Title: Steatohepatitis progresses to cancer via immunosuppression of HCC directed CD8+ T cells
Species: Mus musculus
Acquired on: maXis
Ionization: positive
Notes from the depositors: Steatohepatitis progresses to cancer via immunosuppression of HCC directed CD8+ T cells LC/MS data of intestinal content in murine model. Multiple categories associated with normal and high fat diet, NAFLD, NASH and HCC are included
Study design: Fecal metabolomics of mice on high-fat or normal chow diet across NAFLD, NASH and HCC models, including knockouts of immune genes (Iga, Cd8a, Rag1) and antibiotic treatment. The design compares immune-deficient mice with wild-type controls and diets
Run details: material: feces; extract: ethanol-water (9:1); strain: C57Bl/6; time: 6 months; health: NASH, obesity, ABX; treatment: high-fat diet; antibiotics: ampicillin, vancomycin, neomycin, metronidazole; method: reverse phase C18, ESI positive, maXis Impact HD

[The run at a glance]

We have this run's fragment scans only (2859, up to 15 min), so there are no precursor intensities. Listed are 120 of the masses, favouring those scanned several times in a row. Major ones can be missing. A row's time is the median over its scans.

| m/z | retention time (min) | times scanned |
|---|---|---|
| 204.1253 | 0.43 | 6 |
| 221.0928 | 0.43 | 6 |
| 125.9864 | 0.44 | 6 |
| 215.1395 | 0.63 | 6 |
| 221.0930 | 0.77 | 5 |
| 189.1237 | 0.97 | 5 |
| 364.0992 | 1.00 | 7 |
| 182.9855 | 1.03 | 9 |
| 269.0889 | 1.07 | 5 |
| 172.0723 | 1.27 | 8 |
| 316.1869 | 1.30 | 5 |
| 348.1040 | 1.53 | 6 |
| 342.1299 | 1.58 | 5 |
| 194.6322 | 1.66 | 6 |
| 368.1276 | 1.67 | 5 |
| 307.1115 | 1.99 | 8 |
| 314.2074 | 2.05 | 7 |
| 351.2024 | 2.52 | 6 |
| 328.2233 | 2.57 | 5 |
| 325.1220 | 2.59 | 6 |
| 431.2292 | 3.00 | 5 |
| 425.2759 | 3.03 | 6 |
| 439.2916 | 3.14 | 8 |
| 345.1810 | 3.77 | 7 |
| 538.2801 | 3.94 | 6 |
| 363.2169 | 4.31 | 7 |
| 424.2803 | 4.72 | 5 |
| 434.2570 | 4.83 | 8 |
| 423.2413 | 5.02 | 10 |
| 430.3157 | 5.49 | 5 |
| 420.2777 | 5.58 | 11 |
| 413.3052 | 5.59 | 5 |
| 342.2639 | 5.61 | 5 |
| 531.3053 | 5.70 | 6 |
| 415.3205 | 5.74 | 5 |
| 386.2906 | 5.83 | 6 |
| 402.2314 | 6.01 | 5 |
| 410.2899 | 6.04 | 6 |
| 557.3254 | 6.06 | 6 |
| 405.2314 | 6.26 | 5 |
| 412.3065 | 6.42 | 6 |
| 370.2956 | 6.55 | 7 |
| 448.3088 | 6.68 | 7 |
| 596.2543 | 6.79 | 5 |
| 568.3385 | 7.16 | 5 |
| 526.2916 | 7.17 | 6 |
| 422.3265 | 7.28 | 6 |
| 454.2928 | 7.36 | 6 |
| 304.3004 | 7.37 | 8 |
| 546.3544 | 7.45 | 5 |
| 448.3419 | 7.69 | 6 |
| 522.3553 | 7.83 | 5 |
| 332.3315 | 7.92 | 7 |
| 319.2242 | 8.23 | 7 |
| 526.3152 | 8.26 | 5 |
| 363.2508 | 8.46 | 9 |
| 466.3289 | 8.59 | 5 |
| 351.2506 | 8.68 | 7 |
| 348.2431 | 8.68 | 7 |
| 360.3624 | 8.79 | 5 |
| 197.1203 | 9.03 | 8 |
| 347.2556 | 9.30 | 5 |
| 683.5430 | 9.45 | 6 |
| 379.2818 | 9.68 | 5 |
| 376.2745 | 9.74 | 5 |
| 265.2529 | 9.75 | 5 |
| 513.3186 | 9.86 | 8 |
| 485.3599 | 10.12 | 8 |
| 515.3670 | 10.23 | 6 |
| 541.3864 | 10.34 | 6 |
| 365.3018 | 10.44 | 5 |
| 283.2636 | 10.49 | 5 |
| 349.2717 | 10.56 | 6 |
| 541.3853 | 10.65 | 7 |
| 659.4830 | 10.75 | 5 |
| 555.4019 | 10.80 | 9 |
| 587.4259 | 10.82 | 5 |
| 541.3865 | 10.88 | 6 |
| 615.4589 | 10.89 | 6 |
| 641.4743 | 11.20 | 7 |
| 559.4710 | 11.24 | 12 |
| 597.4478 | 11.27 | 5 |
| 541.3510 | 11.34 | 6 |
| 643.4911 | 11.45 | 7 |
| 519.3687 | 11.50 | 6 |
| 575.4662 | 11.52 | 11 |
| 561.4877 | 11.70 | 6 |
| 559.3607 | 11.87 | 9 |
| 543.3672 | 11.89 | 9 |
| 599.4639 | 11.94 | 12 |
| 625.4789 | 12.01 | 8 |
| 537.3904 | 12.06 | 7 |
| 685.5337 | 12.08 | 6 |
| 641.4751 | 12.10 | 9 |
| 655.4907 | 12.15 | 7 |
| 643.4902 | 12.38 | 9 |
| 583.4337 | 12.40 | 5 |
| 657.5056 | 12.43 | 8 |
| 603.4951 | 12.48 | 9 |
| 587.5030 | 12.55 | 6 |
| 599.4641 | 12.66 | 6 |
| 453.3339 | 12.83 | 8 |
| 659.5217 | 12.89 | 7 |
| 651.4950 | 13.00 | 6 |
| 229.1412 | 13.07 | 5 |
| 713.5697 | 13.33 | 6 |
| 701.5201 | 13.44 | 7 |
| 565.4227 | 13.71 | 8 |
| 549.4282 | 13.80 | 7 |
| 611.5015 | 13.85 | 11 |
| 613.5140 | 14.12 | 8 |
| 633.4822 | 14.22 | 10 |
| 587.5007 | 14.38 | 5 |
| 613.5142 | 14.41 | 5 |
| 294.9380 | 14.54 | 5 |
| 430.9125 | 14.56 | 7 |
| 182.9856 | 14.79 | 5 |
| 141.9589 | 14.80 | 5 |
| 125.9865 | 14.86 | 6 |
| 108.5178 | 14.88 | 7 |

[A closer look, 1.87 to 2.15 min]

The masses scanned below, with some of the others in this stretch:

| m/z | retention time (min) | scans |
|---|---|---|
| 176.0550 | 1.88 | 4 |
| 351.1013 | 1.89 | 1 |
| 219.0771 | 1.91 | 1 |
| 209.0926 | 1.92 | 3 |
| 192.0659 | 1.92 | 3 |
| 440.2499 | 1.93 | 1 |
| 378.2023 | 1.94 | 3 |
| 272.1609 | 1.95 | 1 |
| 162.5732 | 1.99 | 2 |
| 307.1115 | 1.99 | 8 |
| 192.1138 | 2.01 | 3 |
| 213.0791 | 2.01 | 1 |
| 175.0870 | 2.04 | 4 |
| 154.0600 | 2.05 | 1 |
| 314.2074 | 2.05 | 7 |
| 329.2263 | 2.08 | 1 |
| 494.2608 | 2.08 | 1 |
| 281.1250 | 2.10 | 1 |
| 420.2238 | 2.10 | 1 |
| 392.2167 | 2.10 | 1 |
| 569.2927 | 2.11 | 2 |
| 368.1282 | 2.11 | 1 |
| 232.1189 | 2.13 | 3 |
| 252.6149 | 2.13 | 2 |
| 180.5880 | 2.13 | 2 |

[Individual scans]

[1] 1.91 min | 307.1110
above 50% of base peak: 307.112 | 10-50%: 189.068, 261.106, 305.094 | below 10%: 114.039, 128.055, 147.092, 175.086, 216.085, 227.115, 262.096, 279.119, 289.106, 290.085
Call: Best ion formula, uncertain: C15H19N2O3S+. This ion alone may not settle the call.

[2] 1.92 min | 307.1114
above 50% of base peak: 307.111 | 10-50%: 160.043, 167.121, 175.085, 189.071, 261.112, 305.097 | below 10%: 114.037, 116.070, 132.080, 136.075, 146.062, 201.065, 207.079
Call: Best ion formula, uncertain: C15H19N2O3S+. This ion alone may not settle the call.

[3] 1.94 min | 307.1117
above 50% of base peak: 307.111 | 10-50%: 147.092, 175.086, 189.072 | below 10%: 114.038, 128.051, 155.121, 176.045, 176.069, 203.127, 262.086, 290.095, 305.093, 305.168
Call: Fragments with one fitting formula: 147.092 C9H11N2+.

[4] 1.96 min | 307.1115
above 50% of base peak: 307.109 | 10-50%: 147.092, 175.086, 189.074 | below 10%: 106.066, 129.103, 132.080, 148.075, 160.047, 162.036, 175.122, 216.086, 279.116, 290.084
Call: Mass differences fit NH3 to 290.084. Fragments with one fitting formula: 147.092 C9H11N2+, 129.103 C6H13N2O+.

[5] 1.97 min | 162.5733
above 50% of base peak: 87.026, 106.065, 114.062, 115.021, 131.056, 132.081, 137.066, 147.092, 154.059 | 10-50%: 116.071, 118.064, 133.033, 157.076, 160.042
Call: Not annotated.

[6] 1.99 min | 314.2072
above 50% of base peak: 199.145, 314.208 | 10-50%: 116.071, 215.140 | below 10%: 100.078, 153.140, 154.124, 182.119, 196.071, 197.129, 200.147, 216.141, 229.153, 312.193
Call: Composition C15H28N3O4+; not identified further. This scan alone may not settle the call. (p = 0.97).
Fragment ions:
m/z 314.208 C15H28N3O4+ precursor
m/z 199.145 C10H19N2O2+
m/z 197.129 C10H17N2O2+
m/z 154.124 C9H16NO+
m/z 153.140 C9H17N2+
m/z 116.071 C5H10NO2+

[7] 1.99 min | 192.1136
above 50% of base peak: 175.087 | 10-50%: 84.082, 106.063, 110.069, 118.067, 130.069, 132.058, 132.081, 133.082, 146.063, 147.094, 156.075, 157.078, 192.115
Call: Mass differences fit NH3 to 175.087. Fragments with one fitting formula: 132.081 C9H10N+.

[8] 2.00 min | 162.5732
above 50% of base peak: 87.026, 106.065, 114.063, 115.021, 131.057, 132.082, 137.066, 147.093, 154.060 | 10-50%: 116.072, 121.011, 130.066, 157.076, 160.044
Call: No confident match or formula.

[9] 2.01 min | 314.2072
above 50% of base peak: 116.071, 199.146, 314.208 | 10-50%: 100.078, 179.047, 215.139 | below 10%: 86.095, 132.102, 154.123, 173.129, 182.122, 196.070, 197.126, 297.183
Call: Composition C15H28N3O4+; not identified further. This scan alone may not settle the call.

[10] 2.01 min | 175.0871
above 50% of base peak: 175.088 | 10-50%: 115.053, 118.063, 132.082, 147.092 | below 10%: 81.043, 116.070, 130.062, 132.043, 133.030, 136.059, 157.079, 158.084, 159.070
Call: Composition C10H11N2O+; not identified further. This scan alone may not settle the call.

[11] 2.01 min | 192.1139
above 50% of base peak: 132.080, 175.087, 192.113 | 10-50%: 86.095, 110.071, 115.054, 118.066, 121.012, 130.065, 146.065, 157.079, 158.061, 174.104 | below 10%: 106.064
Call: Best ion formula, uncertain: C10H14N3O+. This ion alone may not settle the call.

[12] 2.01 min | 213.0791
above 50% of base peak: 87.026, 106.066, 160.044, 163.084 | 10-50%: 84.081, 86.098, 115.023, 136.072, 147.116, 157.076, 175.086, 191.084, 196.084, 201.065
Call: Fragments with one fitting formula: 106.066 C7H8N+, 84.081 C5H10N+. Possible markers: 84.081 (lysine or pipecolate immonium).

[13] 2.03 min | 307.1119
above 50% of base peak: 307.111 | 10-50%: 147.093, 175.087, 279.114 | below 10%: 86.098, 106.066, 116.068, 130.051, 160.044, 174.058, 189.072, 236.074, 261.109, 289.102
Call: Best ion formula, uncertain: C15H19N2O3S+. May be an in-source fragment.

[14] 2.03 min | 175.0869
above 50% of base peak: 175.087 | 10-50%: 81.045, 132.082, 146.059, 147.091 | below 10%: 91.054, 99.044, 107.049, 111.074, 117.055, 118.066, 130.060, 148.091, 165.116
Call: Likely formula C10H10N2O ([M+H]+, ion C10H11N2O+). This scan alone may not settle the call. (p = 0.89).
Fragment ions:
m/z 175.087 C10H11N2O+ precursor
m/z 147.091 C9H11N2+
m/z 132.082 C9H10N+
m/z 107.049 C7H7O+
m/z 91.054 C7H7+
m/z 81.045 C4H5N2+

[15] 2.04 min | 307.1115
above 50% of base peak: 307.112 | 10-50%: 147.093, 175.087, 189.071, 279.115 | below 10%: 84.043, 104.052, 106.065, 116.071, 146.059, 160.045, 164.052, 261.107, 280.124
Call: Best ion formula, uncertain: C15H19N2O3S+. May be an in-source fragment. (p = 0.84).
Fragment ions:
m/z 307.112 C15H19N2O3S+ precursor
m/z 175.087 C10H11N2O+
m/z 164.052 C9H10NS+
m/z 147.093 C9H11N2+
m/z 146.059 C9H8NO+
m/z 116.071 C5H10NO2+
m/z 106.065 C7H8N+
m/z 104.052 C4H10NS+

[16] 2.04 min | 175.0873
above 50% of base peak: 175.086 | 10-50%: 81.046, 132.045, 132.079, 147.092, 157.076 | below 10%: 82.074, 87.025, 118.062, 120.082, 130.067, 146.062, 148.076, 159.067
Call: Composition C10H11N2O+; not identified further. This scan alone may not settle the call.

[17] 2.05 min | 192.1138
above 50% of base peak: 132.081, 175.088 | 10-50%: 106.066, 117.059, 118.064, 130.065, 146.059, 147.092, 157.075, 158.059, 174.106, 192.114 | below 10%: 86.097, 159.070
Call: Elutes with scan 14, and together they fit one molecule, C10H10N2O, as [M+H]+ there and [M+NH4]+ here. That would make the ion C10H14N3O+.
Fragment ions:
m/z 192.114 C10H14N3O+ precursor
m/z 157.075 C10H9N2+
m/z 147.092 C9H11N2+
m/z 132.081 C9H10N+
m/z 130.065 C9H8N+
m/z 118.064 C8H8N+
m/z 106.066 C7H8N+

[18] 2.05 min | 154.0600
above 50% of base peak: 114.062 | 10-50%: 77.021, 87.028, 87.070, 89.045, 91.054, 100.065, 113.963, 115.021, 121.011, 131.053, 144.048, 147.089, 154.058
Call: No annotation.

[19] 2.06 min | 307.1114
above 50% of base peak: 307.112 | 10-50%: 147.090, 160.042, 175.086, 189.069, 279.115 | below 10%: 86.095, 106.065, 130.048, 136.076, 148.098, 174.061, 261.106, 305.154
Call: Best ion formula, uncertain: C15H19N2O3S+. (p = 0.60).
Fragment ions:
m/z 307.112 C15H19N2O3S+ precursor
m/z 261.106 C14H17N2OS+
m/z 189.069 C7H13N2O2S+
m/z 175.086 C10H11N2O+
m/z 160.042 C6H10NO2S+
m/z 148.098 C6H14NO3+
m/z 136.076 C8H10NO+
m/z 106.065 C7H8N+

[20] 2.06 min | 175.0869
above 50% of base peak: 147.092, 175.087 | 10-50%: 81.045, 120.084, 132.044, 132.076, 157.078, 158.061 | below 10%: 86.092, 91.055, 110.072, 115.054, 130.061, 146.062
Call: Likely formula C10H10N2O ([M+H]+, ion C10H11N2O+). (p = 0.84).
Fragment ions:
m/z 175.087 C10H11N2O+ precursor
m/z 158.061 C10H8NO+
m/z 147.092 C9H11N2+
m/z 132.044 C8H6NO+
m/z 115.054 C9H7+
m/z 81.045 C4H5N2+

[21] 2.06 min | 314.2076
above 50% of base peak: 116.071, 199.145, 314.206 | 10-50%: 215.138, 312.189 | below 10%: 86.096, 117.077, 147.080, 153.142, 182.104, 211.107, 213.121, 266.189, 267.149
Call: Best ion formula, uncertain: C15H28N3O4+. (p = 0.61).
Fragment ions:
m/z 314.206 C15H28N3O4+ precursor
m/z 211.107 C10H15N2O3+
m/z 199.145 C10H19N2O2+
m/z 147.080 C10H11O+
m/z 116.071 C5H10NO2+
m/z 86.096 C5H12N+

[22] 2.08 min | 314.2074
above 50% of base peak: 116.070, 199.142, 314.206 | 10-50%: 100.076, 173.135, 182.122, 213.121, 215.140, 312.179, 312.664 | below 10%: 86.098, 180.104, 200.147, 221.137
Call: Composition C15H28N3O4+; not identified further. This scan alone may not settle the call.

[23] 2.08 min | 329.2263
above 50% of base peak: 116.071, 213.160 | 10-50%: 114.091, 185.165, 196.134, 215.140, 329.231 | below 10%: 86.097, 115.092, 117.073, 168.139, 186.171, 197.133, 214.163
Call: Likely formula C16H29N3O4 ([M+H]+, ion C16H30N3O4+). What was isolated is the M+1 isotope of that ion. (p = 0.90)

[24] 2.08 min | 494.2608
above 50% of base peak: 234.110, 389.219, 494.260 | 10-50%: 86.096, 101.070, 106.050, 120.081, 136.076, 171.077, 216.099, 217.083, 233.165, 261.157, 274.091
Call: Best ion formula, uncertain: C23H36N5O7+. (p = 0.88). Class: Polypeptides.
Fragment ions:
m/z 494.260 C23H36N5O7+ precursor
m/z 389.219 C20H29N4O4+
m/z 274.091 C9H14N4O6+•
m/z 233.165 C14H21N2O+
m/z 217.083 C8H13N2O5+
m/z 216.099 C8H14N3O4+
m/z 171.077 C7H11N2O3+
m/z 136.076 C8H10NO+
m/z 120.081 C8H10N+
m/z 106.050 C3H8NO3+
m/z 86.096 C5H12N+

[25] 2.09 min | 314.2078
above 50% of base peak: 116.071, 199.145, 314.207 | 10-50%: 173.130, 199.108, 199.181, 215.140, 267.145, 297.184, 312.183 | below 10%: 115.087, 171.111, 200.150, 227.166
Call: Composition C15H28N3O4+; not identified further. This scan alone may not settle the call.

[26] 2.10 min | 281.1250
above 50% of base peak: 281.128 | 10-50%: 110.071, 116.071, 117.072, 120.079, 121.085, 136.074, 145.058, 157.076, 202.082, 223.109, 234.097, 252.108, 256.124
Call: Fragments with one fitting formula: 157.076 C10H9N2+, 116.071 C5H10NO2+.

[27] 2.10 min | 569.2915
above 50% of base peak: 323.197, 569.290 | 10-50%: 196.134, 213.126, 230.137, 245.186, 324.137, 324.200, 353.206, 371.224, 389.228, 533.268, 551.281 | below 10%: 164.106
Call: Mass differences fit H2O to 551.281, C6H12O6 to 389.228, C12H20O10 to 245.186.

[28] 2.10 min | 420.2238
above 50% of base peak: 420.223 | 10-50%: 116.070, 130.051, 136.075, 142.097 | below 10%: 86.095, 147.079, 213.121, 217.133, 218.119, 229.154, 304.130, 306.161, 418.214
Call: Likely formula C20H29N5O5 ([M+H]+, ion C20H30N5O5+). (p = 0.82). Class: Carboxylic acids and derivatives. This scan alone may not settle the call.
Fragment ions:
m/z 420.223 C20H30N5O5+ precursor
m/z 306.161 C19H20N3O+
m/z 304.130 C17H20O5+•
m/z 218.119 C13H16NO2+
m/z 217.133 C13H17N2O+
m/z 147.079 C8H9N3+•
m/z 142.097 C6H12N3O+
m/z 136.075 C6H8N4+•
m/z 130.051 C5H8NO3+
m/z 116.070 C5H10NO2+
Chance of each structure for C20H29N5O5 [M+H]+:
0.19 NC(N)=NCCCCC(=O)NC(Cc1ccc(O)cc1)C(=O)N1CCCC1C(=O)O (in silico)
0.81 not listed

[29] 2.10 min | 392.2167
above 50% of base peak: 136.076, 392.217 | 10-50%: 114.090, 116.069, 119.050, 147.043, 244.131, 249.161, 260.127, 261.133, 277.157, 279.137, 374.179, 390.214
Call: Best ion formula, uncertain: C20H30N3O5+. This scan alone may not settle the call. (p = 0.70).
Fragment ions:
m/z 279.137 C17H17N3O+•
m/z 277.157 C18H19N3+•
m/z 249.161 C14H21N2O2+
m/z 147.043 C7H5N3O+•
m/z 136.076 C8H10NO+
m/z 119.050 C8H7O+
Chance of each structure for C20H29N3O5 [M+H]+:
0.09 Leu-Tyr-Pro, CC(C)CC(N)C(=O)NC(Cc1ccc(O)cc1)C(=O)N1CCCC1C(=O)O
0.06 Ile-Tyr-Pro, CCC(C)C(N)C(=O)NC(Cc1ccc(O)cc1)C(=O)N1CCCC1C(=O)O
0.05 Tyr-Ile-Pro, CCC(C)C(NC(=O)C(N)Cc1ccc(O)cc1)C(=O)N1CCCC1C(=O)O
0.04 Tyr-Leu-Pro, CC(C)CC(NC(=O)C(N)Cc1ccc(O)cc1)C(=O)N1CCCC1C(=O)O
0.76 not listed

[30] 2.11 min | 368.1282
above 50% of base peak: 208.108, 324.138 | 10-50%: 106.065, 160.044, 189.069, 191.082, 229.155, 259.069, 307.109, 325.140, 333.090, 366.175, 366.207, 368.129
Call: Best ion formula, uncertain: C16H22N3O5S+. This spectrum alone may not be enough to confirm it. (p = 0.50).
Fragment ions:
m/z 368.129 C16H22N3O5S+ precursor
m/z 333.090 C16H17N2O4S+
m/z 324.138 C15H22N3O3S+
m/z 208.108 C10H14N3O2+
m/z 191.082 C10H11N2O2+
m/z 160.044 C6H10NO2S+
m/z 106.065 C7H8N+
Chance of each structure for C16H21N3O5S [M+H]+:
0.21 CC1(C)SC(C(NC(=O)C(N)c2ccccc2)C(=O)O)NC1C(=O)O
0.79 not listed

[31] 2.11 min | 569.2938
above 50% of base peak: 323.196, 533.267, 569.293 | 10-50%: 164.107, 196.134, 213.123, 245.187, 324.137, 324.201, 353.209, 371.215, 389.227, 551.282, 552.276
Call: Mass differences fit C12H20O10 to 245.187. Fragments with one fitting formula: 164.107 C10H14NO+.

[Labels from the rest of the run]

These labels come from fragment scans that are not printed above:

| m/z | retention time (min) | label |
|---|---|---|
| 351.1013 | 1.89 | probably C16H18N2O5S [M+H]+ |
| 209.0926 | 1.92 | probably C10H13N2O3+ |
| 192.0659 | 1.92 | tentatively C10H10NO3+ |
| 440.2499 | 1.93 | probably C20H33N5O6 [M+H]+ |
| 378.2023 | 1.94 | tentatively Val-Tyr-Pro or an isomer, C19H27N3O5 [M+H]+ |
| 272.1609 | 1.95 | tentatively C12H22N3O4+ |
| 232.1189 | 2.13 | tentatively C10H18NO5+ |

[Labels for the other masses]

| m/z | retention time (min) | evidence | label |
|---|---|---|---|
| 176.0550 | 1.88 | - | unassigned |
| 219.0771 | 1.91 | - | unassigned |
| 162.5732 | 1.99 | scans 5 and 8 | unassigned |
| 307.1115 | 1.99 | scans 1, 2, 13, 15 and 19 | tentatively C15H19N2O3S+ |
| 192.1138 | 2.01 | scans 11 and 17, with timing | probably [M+NH4]+ of the molecule that gives 175.0870 (C10H10N2O) |
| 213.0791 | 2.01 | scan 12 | unassigned |
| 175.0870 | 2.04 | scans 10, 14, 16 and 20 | probably C10H10N2O [M+H]+ |
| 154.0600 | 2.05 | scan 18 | unassigned |
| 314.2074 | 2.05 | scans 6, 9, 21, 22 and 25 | probably C15H28N3O4+ |
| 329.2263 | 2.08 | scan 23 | perhaps an isotope peak of C16H30N3O4+ |
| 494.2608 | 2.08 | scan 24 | tentatively C23H36N5O7+ |
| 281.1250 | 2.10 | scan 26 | unassigned |
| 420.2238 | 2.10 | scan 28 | probably C20H29N5O5 [M+H]+ |
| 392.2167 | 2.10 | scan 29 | tentatively C20H30N3O5+ |
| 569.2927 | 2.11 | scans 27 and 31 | unassigned |
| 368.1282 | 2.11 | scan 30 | tentatively C16H22N3O5S+ |
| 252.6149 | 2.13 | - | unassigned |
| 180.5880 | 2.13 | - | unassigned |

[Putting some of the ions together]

- At 2.04 min, 2 masses probably come from one molecule, C10H10N2O: 175.0870 [M+H]+ and 192.1138 [M+NH4]+.